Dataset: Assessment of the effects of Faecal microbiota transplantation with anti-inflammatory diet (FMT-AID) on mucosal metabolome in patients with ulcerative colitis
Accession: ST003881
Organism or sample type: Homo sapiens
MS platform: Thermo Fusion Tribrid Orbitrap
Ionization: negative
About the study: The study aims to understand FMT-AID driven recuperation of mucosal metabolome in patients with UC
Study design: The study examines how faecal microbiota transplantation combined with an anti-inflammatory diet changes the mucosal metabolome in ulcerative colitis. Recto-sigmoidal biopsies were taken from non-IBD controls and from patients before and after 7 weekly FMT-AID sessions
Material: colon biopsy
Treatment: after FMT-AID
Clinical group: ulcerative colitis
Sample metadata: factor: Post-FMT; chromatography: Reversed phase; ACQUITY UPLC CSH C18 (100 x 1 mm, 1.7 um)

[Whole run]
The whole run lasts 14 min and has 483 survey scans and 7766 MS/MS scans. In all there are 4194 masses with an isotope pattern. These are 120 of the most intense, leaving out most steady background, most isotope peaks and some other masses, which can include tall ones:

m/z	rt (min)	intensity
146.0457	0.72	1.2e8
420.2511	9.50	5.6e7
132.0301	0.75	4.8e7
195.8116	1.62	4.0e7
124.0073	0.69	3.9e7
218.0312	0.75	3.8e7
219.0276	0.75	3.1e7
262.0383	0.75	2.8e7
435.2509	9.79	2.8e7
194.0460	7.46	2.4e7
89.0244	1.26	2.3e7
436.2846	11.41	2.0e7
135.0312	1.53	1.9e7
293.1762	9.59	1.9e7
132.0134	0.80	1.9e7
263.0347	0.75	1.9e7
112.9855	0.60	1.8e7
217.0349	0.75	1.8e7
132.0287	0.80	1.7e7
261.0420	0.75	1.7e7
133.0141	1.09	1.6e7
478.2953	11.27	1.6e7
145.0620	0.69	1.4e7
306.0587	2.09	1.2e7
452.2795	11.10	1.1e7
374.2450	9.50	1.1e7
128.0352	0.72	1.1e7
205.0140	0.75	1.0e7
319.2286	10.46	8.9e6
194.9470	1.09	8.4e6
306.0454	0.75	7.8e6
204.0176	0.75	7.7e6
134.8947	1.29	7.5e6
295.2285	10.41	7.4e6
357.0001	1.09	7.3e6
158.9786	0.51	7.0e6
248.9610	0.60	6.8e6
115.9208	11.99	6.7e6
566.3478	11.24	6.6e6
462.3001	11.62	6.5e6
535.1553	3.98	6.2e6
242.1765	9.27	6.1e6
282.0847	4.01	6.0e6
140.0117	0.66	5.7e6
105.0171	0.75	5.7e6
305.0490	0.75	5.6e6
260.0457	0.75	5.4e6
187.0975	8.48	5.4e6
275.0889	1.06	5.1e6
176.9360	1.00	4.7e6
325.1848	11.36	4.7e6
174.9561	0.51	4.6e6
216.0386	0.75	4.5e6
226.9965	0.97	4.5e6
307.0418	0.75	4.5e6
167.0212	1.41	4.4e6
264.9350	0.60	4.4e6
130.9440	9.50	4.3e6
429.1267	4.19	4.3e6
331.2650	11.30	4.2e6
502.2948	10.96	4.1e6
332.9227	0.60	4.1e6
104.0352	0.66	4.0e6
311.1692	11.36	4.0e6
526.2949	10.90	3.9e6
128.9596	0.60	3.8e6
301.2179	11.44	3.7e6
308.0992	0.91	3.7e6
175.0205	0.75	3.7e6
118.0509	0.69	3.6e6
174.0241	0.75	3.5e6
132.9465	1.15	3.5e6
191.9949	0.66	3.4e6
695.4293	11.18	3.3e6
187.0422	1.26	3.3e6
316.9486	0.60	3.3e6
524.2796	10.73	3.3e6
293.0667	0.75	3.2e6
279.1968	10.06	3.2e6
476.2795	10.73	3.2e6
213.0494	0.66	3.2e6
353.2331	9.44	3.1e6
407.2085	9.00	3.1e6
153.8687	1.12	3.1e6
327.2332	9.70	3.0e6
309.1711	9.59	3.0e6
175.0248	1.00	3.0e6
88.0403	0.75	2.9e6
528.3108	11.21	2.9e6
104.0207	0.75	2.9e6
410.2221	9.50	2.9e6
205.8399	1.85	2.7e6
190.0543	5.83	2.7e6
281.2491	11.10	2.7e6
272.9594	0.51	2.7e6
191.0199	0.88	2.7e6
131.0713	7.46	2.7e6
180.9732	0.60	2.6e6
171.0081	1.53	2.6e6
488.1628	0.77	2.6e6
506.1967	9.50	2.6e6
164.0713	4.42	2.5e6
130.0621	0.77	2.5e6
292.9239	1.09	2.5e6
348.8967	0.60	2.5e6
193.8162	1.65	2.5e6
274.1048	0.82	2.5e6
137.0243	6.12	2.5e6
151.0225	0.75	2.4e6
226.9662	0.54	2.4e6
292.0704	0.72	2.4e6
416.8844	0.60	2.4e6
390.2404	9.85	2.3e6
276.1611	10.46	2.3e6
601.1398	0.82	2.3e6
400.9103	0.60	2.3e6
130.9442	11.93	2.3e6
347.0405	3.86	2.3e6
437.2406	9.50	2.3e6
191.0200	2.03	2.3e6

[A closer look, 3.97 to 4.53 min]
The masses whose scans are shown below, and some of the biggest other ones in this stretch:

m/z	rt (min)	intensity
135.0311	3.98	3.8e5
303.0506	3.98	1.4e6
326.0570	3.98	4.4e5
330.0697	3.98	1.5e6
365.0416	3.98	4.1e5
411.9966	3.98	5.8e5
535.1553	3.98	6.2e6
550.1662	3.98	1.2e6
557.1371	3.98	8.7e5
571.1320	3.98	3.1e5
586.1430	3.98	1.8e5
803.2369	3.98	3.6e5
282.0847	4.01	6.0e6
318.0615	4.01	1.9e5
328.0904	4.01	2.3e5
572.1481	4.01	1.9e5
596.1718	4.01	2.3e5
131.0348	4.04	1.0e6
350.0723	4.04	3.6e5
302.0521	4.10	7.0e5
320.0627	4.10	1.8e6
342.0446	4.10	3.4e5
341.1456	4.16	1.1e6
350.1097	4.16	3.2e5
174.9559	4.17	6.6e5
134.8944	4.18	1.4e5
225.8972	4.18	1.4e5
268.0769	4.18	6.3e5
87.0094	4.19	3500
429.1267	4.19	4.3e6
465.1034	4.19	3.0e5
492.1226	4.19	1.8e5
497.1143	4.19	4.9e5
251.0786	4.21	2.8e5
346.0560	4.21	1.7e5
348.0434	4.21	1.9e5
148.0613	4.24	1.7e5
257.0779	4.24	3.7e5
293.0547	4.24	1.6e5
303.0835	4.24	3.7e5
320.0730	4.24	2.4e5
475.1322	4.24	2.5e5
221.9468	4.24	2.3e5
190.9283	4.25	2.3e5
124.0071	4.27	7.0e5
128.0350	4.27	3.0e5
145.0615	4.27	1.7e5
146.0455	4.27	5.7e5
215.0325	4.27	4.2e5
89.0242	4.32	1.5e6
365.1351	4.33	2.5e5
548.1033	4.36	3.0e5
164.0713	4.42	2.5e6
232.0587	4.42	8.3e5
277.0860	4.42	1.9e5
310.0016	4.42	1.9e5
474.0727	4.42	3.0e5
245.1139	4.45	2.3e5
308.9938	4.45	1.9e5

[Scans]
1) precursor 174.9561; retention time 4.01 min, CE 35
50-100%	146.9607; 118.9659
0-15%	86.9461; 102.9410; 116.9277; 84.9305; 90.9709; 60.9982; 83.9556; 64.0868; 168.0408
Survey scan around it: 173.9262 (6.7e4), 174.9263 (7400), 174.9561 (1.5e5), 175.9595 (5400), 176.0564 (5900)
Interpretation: Reads as calcium adduct ion (CaC3H3O6-).

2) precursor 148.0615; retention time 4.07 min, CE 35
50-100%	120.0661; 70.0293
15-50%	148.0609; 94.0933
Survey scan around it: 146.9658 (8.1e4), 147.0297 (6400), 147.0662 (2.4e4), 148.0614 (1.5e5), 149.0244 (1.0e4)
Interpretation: Tentative composition C5H10NO4-.
Assigned peaks:
- m/z 70.0293 C3H4NO- (loss of C2H6O3)
- m/z 120.0661 C4H10NO3- (loss of CO)
- m/z 148.0609 C5H10NO4- precursor

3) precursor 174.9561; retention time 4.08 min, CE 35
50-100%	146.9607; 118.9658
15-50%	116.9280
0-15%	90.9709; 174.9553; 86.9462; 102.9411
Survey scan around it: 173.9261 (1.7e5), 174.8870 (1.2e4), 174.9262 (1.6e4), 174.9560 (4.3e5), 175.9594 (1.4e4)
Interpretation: Reads as calcium adduct ion (CaC3H3O6-).

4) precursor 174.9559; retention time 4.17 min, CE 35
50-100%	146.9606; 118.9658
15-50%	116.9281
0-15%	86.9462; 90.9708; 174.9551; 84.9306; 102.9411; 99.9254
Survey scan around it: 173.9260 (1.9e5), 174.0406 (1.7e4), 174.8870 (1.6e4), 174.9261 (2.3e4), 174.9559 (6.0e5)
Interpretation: Reads as calcium adduct ion (CaC3H3O6-).

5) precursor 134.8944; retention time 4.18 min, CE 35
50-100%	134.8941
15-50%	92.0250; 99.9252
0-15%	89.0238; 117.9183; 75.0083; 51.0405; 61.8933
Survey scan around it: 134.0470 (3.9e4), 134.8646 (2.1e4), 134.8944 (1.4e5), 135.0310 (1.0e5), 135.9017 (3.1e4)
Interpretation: Not annotated. The spectrum may be mixed.

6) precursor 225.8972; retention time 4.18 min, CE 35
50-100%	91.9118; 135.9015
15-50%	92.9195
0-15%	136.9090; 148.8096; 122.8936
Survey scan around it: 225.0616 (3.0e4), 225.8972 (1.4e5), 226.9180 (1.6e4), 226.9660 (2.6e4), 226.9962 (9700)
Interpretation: Likely inorganic or metal-containing ion.

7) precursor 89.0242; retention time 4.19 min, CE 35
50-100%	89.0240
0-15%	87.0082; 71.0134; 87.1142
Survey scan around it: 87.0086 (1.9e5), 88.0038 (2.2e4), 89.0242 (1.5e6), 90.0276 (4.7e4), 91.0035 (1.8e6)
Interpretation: Composition C3H5O3-; not identified further. This scan alone may not settle the call.

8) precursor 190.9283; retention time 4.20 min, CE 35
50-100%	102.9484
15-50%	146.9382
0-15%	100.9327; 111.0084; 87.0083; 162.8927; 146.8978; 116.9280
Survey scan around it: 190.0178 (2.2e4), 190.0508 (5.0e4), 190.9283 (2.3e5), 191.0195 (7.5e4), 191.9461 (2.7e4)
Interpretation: Likely inorganic or metal-containing ion.

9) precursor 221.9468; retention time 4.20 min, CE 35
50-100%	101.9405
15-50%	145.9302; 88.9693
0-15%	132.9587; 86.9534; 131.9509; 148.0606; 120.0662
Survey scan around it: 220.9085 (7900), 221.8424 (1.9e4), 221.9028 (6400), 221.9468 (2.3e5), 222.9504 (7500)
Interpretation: Likely inorganic or metal-containing ion.

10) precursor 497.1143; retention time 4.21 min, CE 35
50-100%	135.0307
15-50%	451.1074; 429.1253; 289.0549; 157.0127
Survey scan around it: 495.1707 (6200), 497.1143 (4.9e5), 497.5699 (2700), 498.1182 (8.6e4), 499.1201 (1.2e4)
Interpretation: Composition C17H22N4NaO12-; not identified further. Class: Purine nucleosides. This ion alone may not settle the call.
Assigned peaks:
- m/z 135.0307 C5H3N4O-
- m/z 429.1253 C16H21N4O10- (loss of CHNaO2)
- m/z 451.1074 C16H20N4NaO10- (loss of CH2O2)

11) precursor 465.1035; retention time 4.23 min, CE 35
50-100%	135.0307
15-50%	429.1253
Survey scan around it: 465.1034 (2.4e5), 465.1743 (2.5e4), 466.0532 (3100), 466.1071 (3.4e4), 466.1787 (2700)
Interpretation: Ion C16H22ClN4O10-, likely [M+Cl]- of C16H22N4O10; structure open. Class: Purine nucleosides. This ion alone may not settle the call.
Assigned peaks:
- m/z 135.0307 C5H3N4O-
- m/z 429.1253 C16H21N4O10- (loss of HCl)

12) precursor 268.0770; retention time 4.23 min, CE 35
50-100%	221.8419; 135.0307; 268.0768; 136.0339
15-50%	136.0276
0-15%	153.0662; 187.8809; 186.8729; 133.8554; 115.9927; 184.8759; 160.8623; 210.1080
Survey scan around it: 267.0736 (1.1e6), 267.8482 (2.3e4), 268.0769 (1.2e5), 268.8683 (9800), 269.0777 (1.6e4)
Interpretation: Composition C10H11N4O5-; not identified further. The selected precursor is its M+1 isotope peak.

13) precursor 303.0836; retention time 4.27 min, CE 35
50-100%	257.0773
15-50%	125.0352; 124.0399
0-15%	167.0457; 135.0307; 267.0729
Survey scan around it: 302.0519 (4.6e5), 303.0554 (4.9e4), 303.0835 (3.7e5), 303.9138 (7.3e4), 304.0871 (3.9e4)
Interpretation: [M+HCOO]- of 5-Methyluridine (C10H14N2O6); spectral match. c1(=O)[nH]c(=O)c(C)cn1C1OC(CO)C(O)C1O. (Nucleosides, nucleotides, and analogues > Pyrimidine nucleosides).
Assigned peaks:
- m/z 124.0399 C6H6NO2-
- m/z 125.0352 C5H5N2O2- (*n1cc(C)c(=O)[nH]c1=O)
- m/z 167.0457 C7H7N2O3-
- m/z 257.0773 C10H13N2O6- (loss of CH2O2)

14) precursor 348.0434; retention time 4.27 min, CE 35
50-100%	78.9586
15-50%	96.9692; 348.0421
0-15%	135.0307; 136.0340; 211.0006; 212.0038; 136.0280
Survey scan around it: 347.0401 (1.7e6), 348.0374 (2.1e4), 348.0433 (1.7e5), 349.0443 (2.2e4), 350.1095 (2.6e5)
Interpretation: [M-H]- of C10H13N4O8P, probably Inosine-5'-monophosphate, O=c1nc[nH]c2c1ncn2C1OC(COP(=O)(O)O)C(O)C1O. The selected precursor is its M+1 isotope peak.

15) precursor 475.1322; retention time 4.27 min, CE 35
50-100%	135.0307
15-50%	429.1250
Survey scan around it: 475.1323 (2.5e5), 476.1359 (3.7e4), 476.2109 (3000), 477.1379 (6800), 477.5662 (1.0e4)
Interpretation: Composition C17H23N4O12-; not identified further.
Assigned peaks:
- m/z 135.0307 C5H3N4O-
- m/z 429.1250 C16H21N4O10- (loss of CH2O2)

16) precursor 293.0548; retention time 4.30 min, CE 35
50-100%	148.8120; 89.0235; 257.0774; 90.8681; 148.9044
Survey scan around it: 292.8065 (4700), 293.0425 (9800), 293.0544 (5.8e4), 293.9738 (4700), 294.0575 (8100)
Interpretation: Appears at about the same time as scan 13, and together they fit one molecule, C10H14N2O6, as [M+HCOO]- there and [M+Cl]- here. That would make the ion C10H14ClN2O6-.

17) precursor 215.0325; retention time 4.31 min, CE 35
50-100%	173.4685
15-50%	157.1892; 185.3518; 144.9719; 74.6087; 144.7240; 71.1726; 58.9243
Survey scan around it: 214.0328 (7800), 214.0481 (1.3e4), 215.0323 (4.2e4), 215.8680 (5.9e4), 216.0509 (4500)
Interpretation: Tentative composition C5H12O7P-. Much of the strong signal is not assigned to this ion.

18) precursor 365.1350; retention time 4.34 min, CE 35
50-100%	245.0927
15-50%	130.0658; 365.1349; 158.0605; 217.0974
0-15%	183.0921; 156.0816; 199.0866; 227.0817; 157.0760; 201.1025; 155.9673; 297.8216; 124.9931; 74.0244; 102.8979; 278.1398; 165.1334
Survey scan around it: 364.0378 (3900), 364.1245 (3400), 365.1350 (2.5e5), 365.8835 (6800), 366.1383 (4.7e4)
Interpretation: Tentatively Tryptophan 2-C-mannoside, NC(Cc1c(C2OC(CO)C(O)C(O)C2O)[nH]c2ccccc12)C(=O)O (C17H22N2O7, [M-H]-).
Structure candidates for C17H22N2O7 [M-H]-, most likely first:
- Tryptophan 2-C-mannoside, NC(Cc1c(C2OC(CO)C(O)C(O)C2O)[nH]c2ccccc12)C(=O)O: 0.64
- O=C(O)C1Cc2c([nH]c3ccccc23)C(C(O)C(O)C(O)C(O)CO)N1: 0.05
- NC(Cc1c[nH]c2ccccc12)C(=O)C(O)C(=O)C(O)C(O)C(O)CO: 0.03
- none of these: 0.28
Assigned peaks:
- m/z 74.0244 C2H4NO2-
- m/z 130.0658 C9H8N-
- m/z 156.0816 C11H10N-
- m/z 157.0760 C10H9N2-
- m/z 158.0605 C10H8NO-
- m/z 183.0921 C12H11N2-
- m/z 199.0866 C12H11N2O-
- m/z 201.1025 C12H13N2O-
- m/z 217.0974 C12H13N2O2-
- m/z 227.0817 C13H11N2O2-
- m/z 245.0927 C13H13N2O3-
- m/z 278.1398 C15H20NO4- (loss of C2HNO3)
- m/z 365.1349 C17H21N2O7- precursor

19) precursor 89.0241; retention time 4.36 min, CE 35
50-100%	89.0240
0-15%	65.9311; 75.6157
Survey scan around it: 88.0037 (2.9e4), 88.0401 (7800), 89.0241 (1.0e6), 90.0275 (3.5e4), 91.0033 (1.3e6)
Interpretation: Composition C3H5O3-; not identified further. This scan alone may not settle the call.

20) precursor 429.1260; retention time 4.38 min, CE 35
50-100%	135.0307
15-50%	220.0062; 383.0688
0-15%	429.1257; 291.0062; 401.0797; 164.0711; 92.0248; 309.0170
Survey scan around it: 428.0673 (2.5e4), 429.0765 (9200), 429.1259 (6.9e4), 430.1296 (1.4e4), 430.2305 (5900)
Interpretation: Comes out with scan 11, and together they fit one molecule, C16H22N4O10, as [M+Cl]- there and [M-H]- here. That would make the ion C16H21N4O10-.
Structure candidates for C16H22N4O10 [M-H]-, most likely first:
- O=c1[nH]cnc2c1ncn2C1OC(CO)C(OC2OC(CO)C(O)C(O)C2O)C1O: 0.12
- none of these: 0.88
Assigned peaks:
- m/z 92.0248 C4H2N3-
- m/z 135.0307 C5H3N4O-
- m/z 164.0711 C9H10NO2-
- m/z 429.1257 C16H21N4O10- precursor

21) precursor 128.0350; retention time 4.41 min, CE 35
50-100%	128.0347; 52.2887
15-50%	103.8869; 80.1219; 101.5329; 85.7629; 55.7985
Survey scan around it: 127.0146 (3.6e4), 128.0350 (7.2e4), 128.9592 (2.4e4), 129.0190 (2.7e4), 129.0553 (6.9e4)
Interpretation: Tentative composition C5H6NO3-. May be an in-source fragment. Much of the strong signal is not assigned to this ion.

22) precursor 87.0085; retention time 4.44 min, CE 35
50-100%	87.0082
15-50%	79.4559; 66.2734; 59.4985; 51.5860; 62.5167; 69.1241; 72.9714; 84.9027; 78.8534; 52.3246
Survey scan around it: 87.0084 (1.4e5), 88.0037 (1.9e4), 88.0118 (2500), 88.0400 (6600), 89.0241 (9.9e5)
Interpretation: Tentative composition C3H3O3-. May be an in-source fragment. Much of the strong signal is not assigned to this ion.

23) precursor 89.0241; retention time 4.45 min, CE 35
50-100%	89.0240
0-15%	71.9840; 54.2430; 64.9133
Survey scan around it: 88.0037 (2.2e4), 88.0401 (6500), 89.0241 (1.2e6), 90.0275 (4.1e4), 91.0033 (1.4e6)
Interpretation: Composition C3H5O3-; not identified further. This scan alone may not settle the call.

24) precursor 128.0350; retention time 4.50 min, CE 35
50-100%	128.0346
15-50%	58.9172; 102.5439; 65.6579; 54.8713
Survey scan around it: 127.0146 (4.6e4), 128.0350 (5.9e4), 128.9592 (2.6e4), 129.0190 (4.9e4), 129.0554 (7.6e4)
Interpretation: Tentative composition C5H6NO3-. May be an in-source fragment. Much of the strong signal is not assigned to this ion.

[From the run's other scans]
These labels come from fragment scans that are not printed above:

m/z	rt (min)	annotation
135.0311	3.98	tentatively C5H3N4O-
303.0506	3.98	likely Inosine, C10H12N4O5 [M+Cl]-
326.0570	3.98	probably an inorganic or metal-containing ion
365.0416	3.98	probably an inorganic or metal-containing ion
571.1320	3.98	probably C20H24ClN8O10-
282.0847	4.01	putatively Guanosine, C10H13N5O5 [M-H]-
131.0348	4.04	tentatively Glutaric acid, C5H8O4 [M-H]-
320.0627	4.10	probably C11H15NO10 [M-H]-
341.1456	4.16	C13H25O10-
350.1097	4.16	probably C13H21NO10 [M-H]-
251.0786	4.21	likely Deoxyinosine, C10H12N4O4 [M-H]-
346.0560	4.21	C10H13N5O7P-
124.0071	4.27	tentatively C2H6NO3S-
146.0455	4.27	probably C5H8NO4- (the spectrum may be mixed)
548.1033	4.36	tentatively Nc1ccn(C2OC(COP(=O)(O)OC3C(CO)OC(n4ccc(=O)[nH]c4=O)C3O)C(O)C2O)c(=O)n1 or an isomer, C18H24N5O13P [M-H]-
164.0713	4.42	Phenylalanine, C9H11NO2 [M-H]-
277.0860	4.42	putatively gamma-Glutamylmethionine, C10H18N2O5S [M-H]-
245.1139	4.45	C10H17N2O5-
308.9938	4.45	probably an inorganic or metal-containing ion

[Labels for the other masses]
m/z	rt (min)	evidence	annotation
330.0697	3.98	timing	probably [M+NO3]- of the molecule that gives 303.0506 (likely Inosine)
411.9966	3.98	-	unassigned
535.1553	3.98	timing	probably [2M-H]- of the molecule that gives 303.0506 (likely Inosine)
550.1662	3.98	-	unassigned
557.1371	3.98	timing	probably [2M+Na-2H]- of the molecule that gives 303.0506 (likely Inosine)
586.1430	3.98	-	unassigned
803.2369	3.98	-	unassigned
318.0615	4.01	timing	probably [M+Cl]- of the molecule that gives 282.0847 (putatively Guanosine)
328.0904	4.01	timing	probably [M+HCOO]- of the molecule that gives 282.0847 (putatively Guanosine)
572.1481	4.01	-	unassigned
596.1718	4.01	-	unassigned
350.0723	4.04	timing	probably [M-H+HCOONa]- of the molecule that gives 282.0847 (putatively Guanosine)
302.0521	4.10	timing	probably [M-H-H2O]- of the molecule that gives 320.0627 (C11H15NO10)
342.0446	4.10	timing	probably [M+Na-2H]- of the molecule that gives 320.0627 (C11H15NO10)
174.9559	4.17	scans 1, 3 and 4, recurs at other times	probably a calcium adduct ion (perhaps background, or a peak's tail)
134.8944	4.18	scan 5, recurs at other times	unassigned (perhaps background, or a peak's tail)
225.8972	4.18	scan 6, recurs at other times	probably an inorganic or metal-containing ion (perhaps background, or a peak's tail)
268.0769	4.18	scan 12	perhaps an isotope peak of C10H11N4O5-
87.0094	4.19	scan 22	tentatively C3H3O3- (the spectrum may be mixed)
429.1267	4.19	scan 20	probably C16H22N4O10 [M-H]-
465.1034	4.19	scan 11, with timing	probably [M+Cl]- of the molecule that gives 429.1267 (C16H22N4O10)
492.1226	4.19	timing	probably [M+NO3]- of the molecule that gives 429.1267 (C16H22N4O10)
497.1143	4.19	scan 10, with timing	probably [M-H+HCOONa]- of the molecule that gives 429.1267 (C16H22N4O10)
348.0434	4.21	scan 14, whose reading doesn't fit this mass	unassigned
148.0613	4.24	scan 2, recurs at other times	tentatively C5H10NO4- (perhaps background, or a peak's tail)
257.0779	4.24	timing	probably [M-H]- of the molecule that gives 303.0835 (putatively 5-Methyluridine)
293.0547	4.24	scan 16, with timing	probably [M+Cl]- of the molecule that gives 303.0835 (putatively 5-Methyluridine)
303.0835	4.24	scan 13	putatively 5-Methyluridine, C10H14N2O6 [M+HCOO]-
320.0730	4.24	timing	probably [M+NO3]- of the molecule that gives 303.0835 (putatively 5-Methyluridine)
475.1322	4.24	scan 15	C17H23N4O12-
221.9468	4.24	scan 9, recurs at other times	probably an inorganic or metal-containing ion (perhaps background, or a peak's tail)
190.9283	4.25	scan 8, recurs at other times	probably an inorganic or metal-containing ion (perhaps background, or a peak's tail)
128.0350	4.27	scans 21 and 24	tentatively C5H6NO3- (the spectrum may be mixed)
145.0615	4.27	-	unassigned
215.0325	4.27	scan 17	tentatively C5H12O7P- (the spectrum may be mixed)
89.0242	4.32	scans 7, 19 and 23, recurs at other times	probably C3H5O3- (perhaps background, or a peak's tail)
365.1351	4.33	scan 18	tentatively Tryptophan 2-C-mannoside, C17H22N2O7 [M-H]-
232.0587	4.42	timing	probably [M-H+HCOONa]- of the molecule that gives 164.0713 (Phenylalanine)
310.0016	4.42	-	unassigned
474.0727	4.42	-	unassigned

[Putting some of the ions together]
- At 3.98 min, 4 masses probably come from one molecule, likely Inosine (C10H12N4O5): 303.0506 [M+Cl]-, 330.0697 [M+NO3]-, 535.1553 [2M-H]- and 557.1371 [2M+Na-2H]-.
- At 4.01 min, 4 masses probably come from one molecule, putatively Guanosine (C10H13N5O5): 282.0847 [M-H]-, 328.0904 [M+HCOO]-, 318.0615 [M+Cl]- and 350.0723 [M-H+HCOONa]-.
- At 4.10 min, 3 masses probably come from one molecule, C11H15NO10: 320.0627 [M-H]-, 342.0446 [M+Na-2H]- and 302.0521 [M-H-H2O]-.
- At 4.19 min, 4 masses probably come from one molecule, C16H22N4O10: 429.1267 [M-H]-, 465.1034 [M+Cl]-, 492.1226 [M+NO3]- and 497.1143 [M-H+HCOONa]-.
- At 4.24 min, 4 masses probably come from one molecule, putatively 5-Methyluridine (C10H14N2O6): 303.0835 [M+HCOO]-, 257.0779 [M-H]-, 293.0547 [M+Cl]- and 320.0730 [M+NO3]-.
- At 4.42 min, 2 masses probably come from one molecule, Phenylalanine (C9H11NO2): 164.0713 [M-H]- and 232.0587 [M-H+HCOONa]-.